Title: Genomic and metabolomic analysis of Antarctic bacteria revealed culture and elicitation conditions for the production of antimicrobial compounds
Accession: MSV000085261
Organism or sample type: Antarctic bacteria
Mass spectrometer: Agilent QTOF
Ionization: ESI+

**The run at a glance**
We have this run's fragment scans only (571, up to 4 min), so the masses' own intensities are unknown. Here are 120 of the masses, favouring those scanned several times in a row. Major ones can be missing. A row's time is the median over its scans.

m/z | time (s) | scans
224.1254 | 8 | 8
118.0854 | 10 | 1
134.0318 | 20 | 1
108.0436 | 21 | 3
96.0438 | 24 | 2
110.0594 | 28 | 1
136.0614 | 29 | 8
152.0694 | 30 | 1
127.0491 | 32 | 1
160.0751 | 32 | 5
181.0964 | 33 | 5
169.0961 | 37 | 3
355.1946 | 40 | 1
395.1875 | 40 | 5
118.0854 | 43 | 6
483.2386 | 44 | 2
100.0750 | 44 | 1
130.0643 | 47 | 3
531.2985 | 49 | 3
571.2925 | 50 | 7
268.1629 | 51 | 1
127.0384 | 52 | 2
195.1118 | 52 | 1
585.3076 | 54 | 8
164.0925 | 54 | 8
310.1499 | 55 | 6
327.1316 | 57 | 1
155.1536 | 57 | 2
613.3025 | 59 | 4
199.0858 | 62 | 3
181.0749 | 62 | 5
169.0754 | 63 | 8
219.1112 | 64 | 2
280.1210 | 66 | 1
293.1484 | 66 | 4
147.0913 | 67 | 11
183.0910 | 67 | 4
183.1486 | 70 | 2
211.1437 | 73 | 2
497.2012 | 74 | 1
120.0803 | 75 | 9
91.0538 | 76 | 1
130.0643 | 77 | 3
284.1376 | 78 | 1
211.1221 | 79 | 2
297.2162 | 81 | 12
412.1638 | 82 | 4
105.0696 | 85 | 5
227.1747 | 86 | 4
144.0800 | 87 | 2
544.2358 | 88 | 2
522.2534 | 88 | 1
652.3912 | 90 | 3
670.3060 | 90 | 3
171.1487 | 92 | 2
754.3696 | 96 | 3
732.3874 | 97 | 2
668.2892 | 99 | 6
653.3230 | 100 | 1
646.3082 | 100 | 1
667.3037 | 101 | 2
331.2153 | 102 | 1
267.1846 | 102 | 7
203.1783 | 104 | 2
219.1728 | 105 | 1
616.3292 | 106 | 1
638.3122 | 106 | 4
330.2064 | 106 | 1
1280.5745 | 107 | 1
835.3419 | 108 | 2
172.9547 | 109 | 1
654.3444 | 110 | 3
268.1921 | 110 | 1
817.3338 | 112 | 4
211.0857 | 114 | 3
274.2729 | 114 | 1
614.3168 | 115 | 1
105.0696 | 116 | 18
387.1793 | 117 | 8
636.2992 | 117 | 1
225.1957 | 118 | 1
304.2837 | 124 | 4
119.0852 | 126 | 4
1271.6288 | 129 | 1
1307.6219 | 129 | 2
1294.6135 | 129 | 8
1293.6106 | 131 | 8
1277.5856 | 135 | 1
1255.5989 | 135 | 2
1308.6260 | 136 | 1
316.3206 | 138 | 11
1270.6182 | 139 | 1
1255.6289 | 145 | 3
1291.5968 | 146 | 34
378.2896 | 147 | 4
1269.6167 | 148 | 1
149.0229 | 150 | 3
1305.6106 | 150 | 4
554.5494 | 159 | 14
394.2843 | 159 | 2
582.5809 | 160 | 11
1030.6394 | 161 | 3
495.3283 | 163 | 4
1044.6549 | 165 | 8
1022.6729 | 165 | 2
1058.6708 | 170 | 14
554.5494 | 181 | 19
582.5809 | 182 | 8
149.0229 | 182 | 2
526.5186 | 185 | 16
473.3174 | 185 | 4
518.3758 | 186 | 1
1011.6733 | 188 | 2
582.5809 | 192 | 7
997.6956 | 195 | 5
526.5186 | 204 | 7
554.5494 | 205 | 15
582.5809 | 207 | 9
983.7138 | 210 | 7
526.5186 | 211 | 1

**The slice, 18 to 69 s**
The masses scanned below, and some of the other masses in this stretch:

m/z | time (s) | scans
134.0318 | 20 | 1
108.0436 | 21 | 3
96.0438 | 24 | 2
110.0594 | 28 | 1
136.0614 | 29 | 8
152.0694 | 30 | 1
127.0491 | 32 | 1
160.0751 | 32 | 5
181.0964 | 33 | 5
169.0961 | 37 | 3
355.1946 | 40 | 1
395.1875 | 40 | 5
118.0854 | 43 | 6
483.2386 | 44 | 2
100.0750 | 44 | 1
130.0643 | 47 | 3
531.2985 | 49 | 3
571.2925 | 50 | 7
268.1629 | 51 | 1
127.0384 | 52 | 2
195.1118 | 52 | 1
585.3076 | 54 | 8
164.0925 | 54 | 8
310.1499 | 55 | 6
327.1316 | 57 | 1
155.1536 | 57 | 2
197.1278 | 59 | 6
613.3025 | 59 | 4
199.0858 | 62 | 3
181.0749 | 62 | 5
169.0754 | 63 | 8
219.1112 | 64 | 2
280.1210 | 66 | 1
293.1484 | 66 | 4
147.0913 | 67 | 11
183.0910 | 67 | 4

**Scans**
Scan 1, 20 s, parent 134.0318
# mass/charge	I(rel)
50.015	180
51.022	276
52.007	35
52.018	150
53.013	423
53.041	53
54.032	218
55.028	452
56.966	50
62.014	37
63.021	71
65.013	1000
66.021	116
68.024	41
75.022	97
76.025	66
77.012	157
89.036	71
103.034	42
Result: Tentative composition C4H5N3NaO+.
Fragment ions: 52.018 C3H2N+ (loss of CH3N2NaO); 53.013 C2HN2+ (loss of C2H4NNaO); 55.028 C2H3N2+ (loss of C2H2NNaO); 65.013 C3HN2+ (loss of CH4NNaO)
Ranked candidates for C4H5N3O [M+Na]+: Isocytosine, Nc1nc(=O)cc[nH]1, p=0.22; none of these, p=0.78

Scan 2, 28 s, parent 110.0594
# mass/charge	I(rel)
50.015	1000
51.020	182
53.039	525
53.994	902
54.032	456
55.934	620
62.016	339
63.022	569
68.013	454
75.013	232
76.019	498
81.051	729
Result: C6H8NO+; most likely C6H7NO as [M+H]+. No structure assigned.
Fragment ions: 53.039 C4H5+ (loss of C2H3NO); 54.032 C3H4N+ (loss of C3H4O); 63.022 C5H3+ (loss of CH5NO); 68.013 C3H2NO+ (loss of C3H6)

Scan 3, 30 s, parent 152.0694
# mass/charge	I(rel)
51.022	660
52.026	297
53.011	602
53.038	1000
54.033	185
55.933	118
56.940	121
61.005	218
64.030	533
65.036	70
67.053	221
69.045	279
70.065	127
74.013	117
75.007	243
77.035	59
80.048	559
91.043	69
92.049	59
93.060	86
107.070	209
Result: C8H10NO2+; most likely C8H9NO2 as [M+H]+. No structure assigned.
Fragment ions: 51.022 C4H3+; 53.038 C4H5+ (loss of C4H5NO2); 54.033 C3H4N+ (loss of C5H6O2); 67.053 C5H7+ (loss of C3H3NO2); 70.065 C4H8N+ (loss of C4H2O2); 80.048 C5H6N+ (loss of C3H4O2); 92.049 C6H6N+ (loss of C2H4O2)

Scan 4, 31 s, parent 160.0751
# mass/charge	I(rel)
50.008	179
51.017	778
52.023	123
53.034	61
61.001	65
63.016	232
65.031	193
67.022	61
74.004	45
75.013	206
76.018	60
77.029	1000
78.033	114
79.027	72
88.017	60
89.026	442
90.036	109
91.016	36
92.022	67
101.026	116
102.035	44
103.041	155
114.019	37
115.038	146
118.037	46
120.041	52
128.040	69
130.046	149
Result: Tentative composition C10H10NO+. Some main peaks are unassigned, so the spectrum may be mixed.

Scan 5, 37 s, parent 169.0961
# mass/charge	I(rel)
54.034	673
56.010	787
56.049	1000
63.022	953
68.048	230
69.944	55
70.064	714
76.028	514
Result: C8H13N2O2+; most likely C8H12N2O2 as [M+H]+. No structure assigned.
Fragment ions: 54.034 C3H4N+; 56.049 C3H6N+; 63.022 C5H3+; 68.048 C4H6N+; 70.064 C4H8N+ (loss of C4H5NO2)
Ranked candidates for C8H12N2O2 [M+H]+: Hexamethylene diisocyanate, O=C=NCCCCCCN=C=O, p=0.11; Cyclo(-Ala-Pro), CC1N=C(O)C2CCCN2C1=O, p=0.07; none of these, p=0.82

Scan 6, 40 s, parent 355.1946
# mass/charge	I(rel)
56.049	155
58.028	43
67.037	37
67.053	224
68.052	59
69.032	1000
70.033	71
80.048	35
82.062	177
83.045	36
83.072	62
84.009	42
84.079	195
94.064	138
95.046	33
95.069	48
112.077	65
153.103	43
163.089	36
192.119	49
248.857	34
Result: By mass alone: 84.079 C5H10N+, 56.049 C3H6N+. Commonly read as 84.079 (lysine or pipecolate immonium), though other structures fit. Formula: undetermined. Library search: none.

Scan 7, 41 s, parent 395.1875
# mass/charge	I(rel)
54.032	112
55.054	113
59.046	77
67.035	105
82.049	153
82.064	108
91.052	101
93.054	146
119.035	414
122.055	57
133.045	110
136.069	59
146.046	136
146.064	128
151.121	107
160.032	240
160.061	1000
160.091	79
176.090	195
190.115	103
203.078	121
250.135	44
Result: By mass alone: 93.054 C3H9O3+, 55.054 C4H7+, 54.032 C3H4N+. Formula: undetermined. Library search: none.

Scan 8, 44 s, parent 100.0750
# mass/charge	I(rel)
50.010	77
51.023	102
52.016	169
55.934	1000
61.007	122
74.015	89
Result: Tentative composition C5H10NO+. Some main peaks are unassigned, so the spectrum may be mixed.

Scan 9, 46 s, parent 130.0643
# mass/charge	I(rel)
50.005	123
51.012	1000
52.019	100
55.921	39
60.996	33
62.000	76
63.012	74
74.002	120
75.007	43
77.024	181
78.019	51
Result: Tentative composition C9H8N+. Some main peaks are unassigned, so the spectrum may be mixed.

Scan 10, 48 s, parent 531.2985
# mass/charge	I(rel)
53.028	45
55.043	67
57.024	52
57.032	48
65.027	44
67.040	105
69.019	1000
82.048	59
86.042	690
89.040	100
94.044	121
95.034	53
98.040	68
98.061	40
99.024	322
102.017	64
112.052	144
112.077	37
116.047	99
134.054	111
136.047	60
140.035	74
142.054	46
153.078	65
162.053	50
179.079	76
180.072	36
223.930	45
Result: By mass alone: 102.017 C3H4NO3+, 95.034 C3H3N4+. Formula: undetermined. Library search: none.

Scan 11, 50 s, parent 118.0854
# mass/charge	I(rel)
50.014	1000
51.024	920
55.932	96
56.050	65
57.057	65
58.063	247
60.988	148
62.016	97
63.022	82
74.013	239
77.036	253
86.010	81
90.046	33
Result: Tentative composition C5H12NO2+. Likely class: Carboxylic acids and derivatives.
Fragment ions: 51.024 C4H3+; 56.050 C3H6N+ (loss of C2H6O2)

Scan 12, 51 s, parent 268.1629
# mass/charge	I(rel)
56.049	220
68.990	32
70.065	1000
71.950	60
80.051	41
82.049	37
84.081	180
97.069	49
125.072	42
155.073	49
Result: By mass alone: 84.081 C5H10N+, 70.065 C4H8N+, 56.049 C3H6N+. Commonly read as 84.081 (lysine or pipecolate immonium), 70.065 (proline immonium), though other structures fit. Formula: undetermined. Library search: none.

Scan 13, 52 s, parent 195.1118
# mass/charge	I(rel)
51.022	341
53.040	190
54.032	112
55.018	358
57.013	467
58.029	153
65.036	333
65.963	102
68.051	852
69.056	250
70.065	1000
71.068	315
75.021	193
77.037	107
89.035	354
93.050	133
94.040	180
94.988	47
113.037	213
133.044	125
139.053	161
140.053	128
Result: [M+H]+ of C10H14N2O2; a weak lead is O=C1C2CCCN2C(=O)C2CCCN12 or something close to it. A better scan would help confirm this.
Fragment ions: 51.022 C4H3+; 53.040 C4H5+; 54.032 C3H4N+; 55.018 C3H3O+; 58.029 C2H4NO+; 68.051 C4H6N+; 70.065 C4H8N+; 77.037 C6H5+; 89.035 C2H5N2O2+; 113.037 C9H5+

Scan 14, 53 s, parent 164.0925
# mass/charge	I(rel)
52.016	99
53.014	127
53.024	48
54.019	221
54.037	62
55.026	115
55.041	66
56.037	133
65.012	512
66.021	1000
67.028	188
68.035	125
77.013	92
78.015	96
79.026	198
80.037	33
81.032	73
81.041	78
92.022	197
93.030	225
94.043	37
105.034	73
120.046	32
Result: Likely 6-dimethylaminopurine, CN(C)c1ncnc2nc[nH]c12 (C7H9N5, [M+H]+).
Fragment ions: 53.014 C2HN2+; 65.012 C3HN2+ (loss of C4H9N3); 67.028 C3H3N2+ (loss of C4H7N3); 77.013 C4HN2+ (loss of C3H9N3); 92.022 C4H2N3+ (loss of C3H8N2)
Ranked candidates for C7H9N5 [M+H]+: 6-dimethylaminopurine, CN(C)c1ncnc2nc[nH]c12, p=0.86; none of these, p=0.14

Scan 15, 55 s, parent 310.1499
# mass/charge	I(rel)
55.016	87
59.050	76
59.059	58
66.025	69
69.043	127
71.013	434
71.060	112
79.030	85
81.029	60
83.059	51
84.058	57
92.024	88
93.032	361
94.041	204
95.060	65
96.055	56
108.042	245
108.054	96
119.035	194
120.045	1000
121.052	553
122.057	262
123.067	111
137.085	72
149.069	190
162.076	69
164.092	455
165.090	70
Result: [M+H]+ of C13H19N5O4; a weak lead is COC1C(CO)OC(n2cnc3c(N(C)C)ncnc32)C1O or something close to it. Likely class: Purine nucleosides.
Fragment ions: 59.050 C3H7O+; 59.059 C2H7N2+; 69.043 C3H5N2+; 71.013 C3H3O2+; 71.060 C3H7N2+; 79.030 C4H3N2+; 83.059 C4H7N2+; 92.024 C4H2N3+; 94.041 C4H4N3+; 95.060 C5H7N2+; 96.055 C4H6N3+; 108.054 C5H6N3+; 120.045 C7H6NO+; 164.092 C7H10N5+; 165.090 C10H13O2+
Ranked candidates for C13H19N5O4 [M+H]+: COC1C(CO)OC(n2cnc3c(N(C)C)ncnc32)C1O, p=0.14; COC1C(O)C(CO)OC1n1cnc2c(N(C)C)ncnc21, p=0.05; COCC1OC(n2cnc3c(N(C)C)ncnc32)C(O)C1O (in silico), p=0.05; none of these, p=0.76

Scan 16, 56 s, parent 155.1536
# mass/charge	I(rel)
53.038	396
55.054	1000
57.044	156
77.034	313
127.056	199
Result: C9H19N2+; most likely C9H18N2 as [M+H]+. No structure assigned.
Fragment ions: 53.038 C4H5+; 55.054 C4H7+; 57.044 C2H5N2+ (loss of C7H14)

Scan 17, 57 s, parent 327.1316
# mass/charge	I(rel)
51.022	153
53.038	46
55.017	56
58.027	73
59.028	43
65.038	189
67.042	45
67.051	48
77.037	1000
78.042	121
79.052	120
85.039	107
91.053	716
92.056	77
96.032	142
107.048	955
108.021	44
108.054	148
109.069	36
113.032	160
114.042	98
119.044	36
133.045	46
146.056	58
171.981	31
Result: [M+H]+ of C18H18N2O4; probably O=C1NC(Cc2ccc(O)cc2)C(=O)NC1Cc1ccc(O)cc1 or a near isomer. Likely class: Carboxylic acids and derivatives.
Fragment ions: 51.022 C4H3+; 53.038 C4H5+; 55.017 C3H3O+; 58.027 C2H4NO+; 65.038 C5H5+; 77.037 C6H5+; 79.052 C6H7+; 85.039 C3H5N2O+; 91.053 C7H7+; 107.048 C7H7O+

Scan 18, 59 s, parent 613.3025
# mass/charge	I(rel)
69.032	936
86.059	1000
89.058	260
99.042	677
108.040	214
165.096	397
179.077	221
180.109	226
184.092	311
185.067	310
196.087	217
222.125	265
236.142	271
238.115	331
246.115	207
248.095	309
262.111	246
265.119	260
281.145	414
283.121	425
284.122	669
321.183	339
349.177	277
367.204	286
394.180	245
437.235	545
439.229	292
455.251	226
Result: By mass alone: 89.058 C4H9O2+, 86.059 C4H8NO+. Commonly read as 89.058 (polyethylene glycol unit), though other structures fit. Formula: undetermined. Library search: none.

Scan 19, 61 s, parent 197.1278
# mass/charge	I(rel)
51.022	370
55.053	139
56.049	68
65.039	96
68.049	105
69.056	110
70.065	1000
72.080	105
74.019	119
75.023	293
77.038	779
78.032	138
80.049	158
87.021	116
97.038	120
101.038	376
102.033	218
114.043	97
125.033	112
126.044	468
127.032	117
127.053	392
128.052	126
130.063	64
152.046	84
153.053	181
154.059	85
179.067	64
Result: Tentative composition C10H17N2O2+.
Fragment ions: 51.022 C4H3+; 55.053 C4H7+; 56.049 C3H6N+; 65.039 C5H5+; 68.049 C4H6N+; 70.065 C4H8N+; 72.080 C4H10N+; 77.038 C6H5+; 80.049 C5H6N+; 97.038 C4H5N2O+; 101.038 C8H5+; 102.033 C7H4N+; 125.033 C5H5N2O2+ (loss of C5H12)

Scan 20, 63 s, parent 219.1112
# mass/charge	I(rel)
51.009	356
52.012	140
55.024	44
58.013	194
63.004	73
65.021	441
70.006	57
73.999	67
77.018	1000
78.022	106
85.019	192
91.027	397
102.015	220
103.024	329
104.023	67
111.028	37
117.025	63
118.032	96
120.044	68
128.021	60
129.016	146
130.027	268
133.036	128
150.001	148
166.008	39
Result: Tentative composition C10H16N2NaO2+. This ion alone may not settle the call. Some main peaks are unassigned, so the spectrum may be mixed.

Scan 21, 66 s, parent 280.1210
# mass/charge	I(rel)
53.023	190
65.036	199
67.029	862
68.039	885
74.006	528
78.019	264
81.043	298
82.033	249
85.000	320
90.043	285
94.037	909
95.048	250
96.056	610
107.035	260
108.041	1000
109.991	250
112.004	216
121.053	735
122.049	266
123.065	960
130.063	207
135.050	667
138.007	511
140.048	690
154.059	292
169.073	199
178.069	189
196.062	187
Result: By mass alone: 112.004 C4H2NO3+, 67.029 C3H3N2+. Formula: undetermined. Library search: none.

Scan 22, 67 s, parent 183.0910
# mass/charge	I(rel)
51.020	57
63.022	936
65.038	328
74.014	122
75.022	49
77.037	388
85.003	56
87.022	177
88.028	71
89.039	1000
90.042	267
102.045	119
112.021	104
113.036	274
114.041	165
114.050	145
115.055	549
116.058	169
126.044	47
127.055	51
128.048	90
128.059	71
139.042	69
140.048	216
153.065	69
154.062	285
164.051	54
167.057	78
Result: Tentatively Harman, Cc1nccc2c1[nH]c1ccccc12 (C12H10N2, [M+H]+).
Fragment ions: 63.022 C5H3+; 65.038 C5H5+; 77.037 C6H5+; 89.039 C7H5+ (loss of C5H6N2); 115.055 C9H7+ (loss of C3H4N2); 127.055 C10H7+ (loss of C2H4N2); 128.048 C9H6N+ (loss of C3H5N); 140.048 C10H6N+ (loss of C2H5N)
Ranked candidates for C12H10N2 [M+H]+: Harman, Cc1nccc2c1[nH]c1ccccc12, p=0.53; Marinoquinoline A, Cc1nc2ccccc2c2cc[nH]c12, p=0.03; none of these, p=0.44

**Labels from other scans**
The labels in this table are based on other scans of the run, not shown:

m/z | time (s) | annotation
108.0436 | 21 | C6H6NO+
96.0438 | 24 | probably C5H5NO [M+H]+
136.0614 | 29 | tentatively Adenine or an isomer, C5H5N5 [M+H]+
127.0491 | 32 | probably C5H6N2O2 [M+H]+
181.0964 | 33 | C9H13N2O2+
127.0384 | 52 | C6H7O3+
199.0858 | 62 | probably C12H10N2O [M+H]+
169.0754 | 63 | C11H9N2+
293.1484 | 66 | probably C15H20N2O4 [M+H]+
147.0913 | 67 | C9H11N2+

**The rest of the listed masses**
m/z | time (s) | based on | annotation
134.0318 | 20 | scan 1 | tentatively C4H5N3NaO+
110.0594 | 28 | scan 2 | probably C6H7NO [M+H]+
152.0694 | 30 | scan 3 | probably C8H9NO2 [M+H]+
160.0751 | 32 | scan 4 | tentatively C10H10NO+ (the spectrum may be mixed)
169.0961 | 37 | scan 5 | probably C8H12N2O2 [M+H]+
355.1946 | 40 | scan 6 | unlabelled
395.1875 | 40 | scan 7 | unlabelled
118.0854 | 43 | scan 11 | tentatively C5H12NO2+
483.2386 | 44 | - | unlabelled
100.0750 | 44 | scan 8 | tentatively C5H10NO+ (the spectrum may be mixed)
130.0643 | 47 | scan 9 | tentatively C9H8N+ (the spectrum may be mixed)
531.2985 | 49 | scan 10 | unlabelled
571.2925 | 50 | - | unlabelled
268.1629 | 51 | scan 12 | unlabelled
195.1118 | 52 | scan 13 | tentatively O=C1C2CCCN2C(=O)C2CCCN12 or an isomer, C10H14N2O2 [M+H]+
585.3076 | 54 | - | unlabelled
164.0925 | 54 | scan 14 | likely 6-dimethylaminopurine, C7H9N5 [M+H]+
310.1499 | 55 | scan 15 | tentatively COC1C(CO)OC(n2cnc3c(N(C)C)ncnc32)C1O or an isomer, C13H19N5O4 [M+H]+
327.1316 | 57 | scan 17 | likely O=C1NC(Cc2ccc(O)cc2)C(=O)NC1Cc1ccc(O)cc1 or an isomer, C18H18N2O4 [M+H]+
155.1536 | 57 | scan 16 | probably C9H18N2 [M+H]+
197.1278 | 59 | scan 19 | tentatively C10H17N2O2+
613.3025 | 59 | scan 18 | unlabelled
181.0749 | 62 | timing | probably [M+H-H2O]+ of the molecule that gives 199.0858 (C12H10N2O)
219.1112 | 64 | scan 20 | tentatively C10H16N2NaO2+ (the spectrum may be mixed)
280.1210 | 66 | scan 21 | unlabelled
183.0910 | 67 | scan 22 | tentatively Harman, C12H10N2 [M+H]+

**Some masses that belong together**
- At 62 s, 2 masses probably come from one molecule, C12H10N2O: 199.0858 [M+H]+ and 181.0749 [M+H-H2O]+.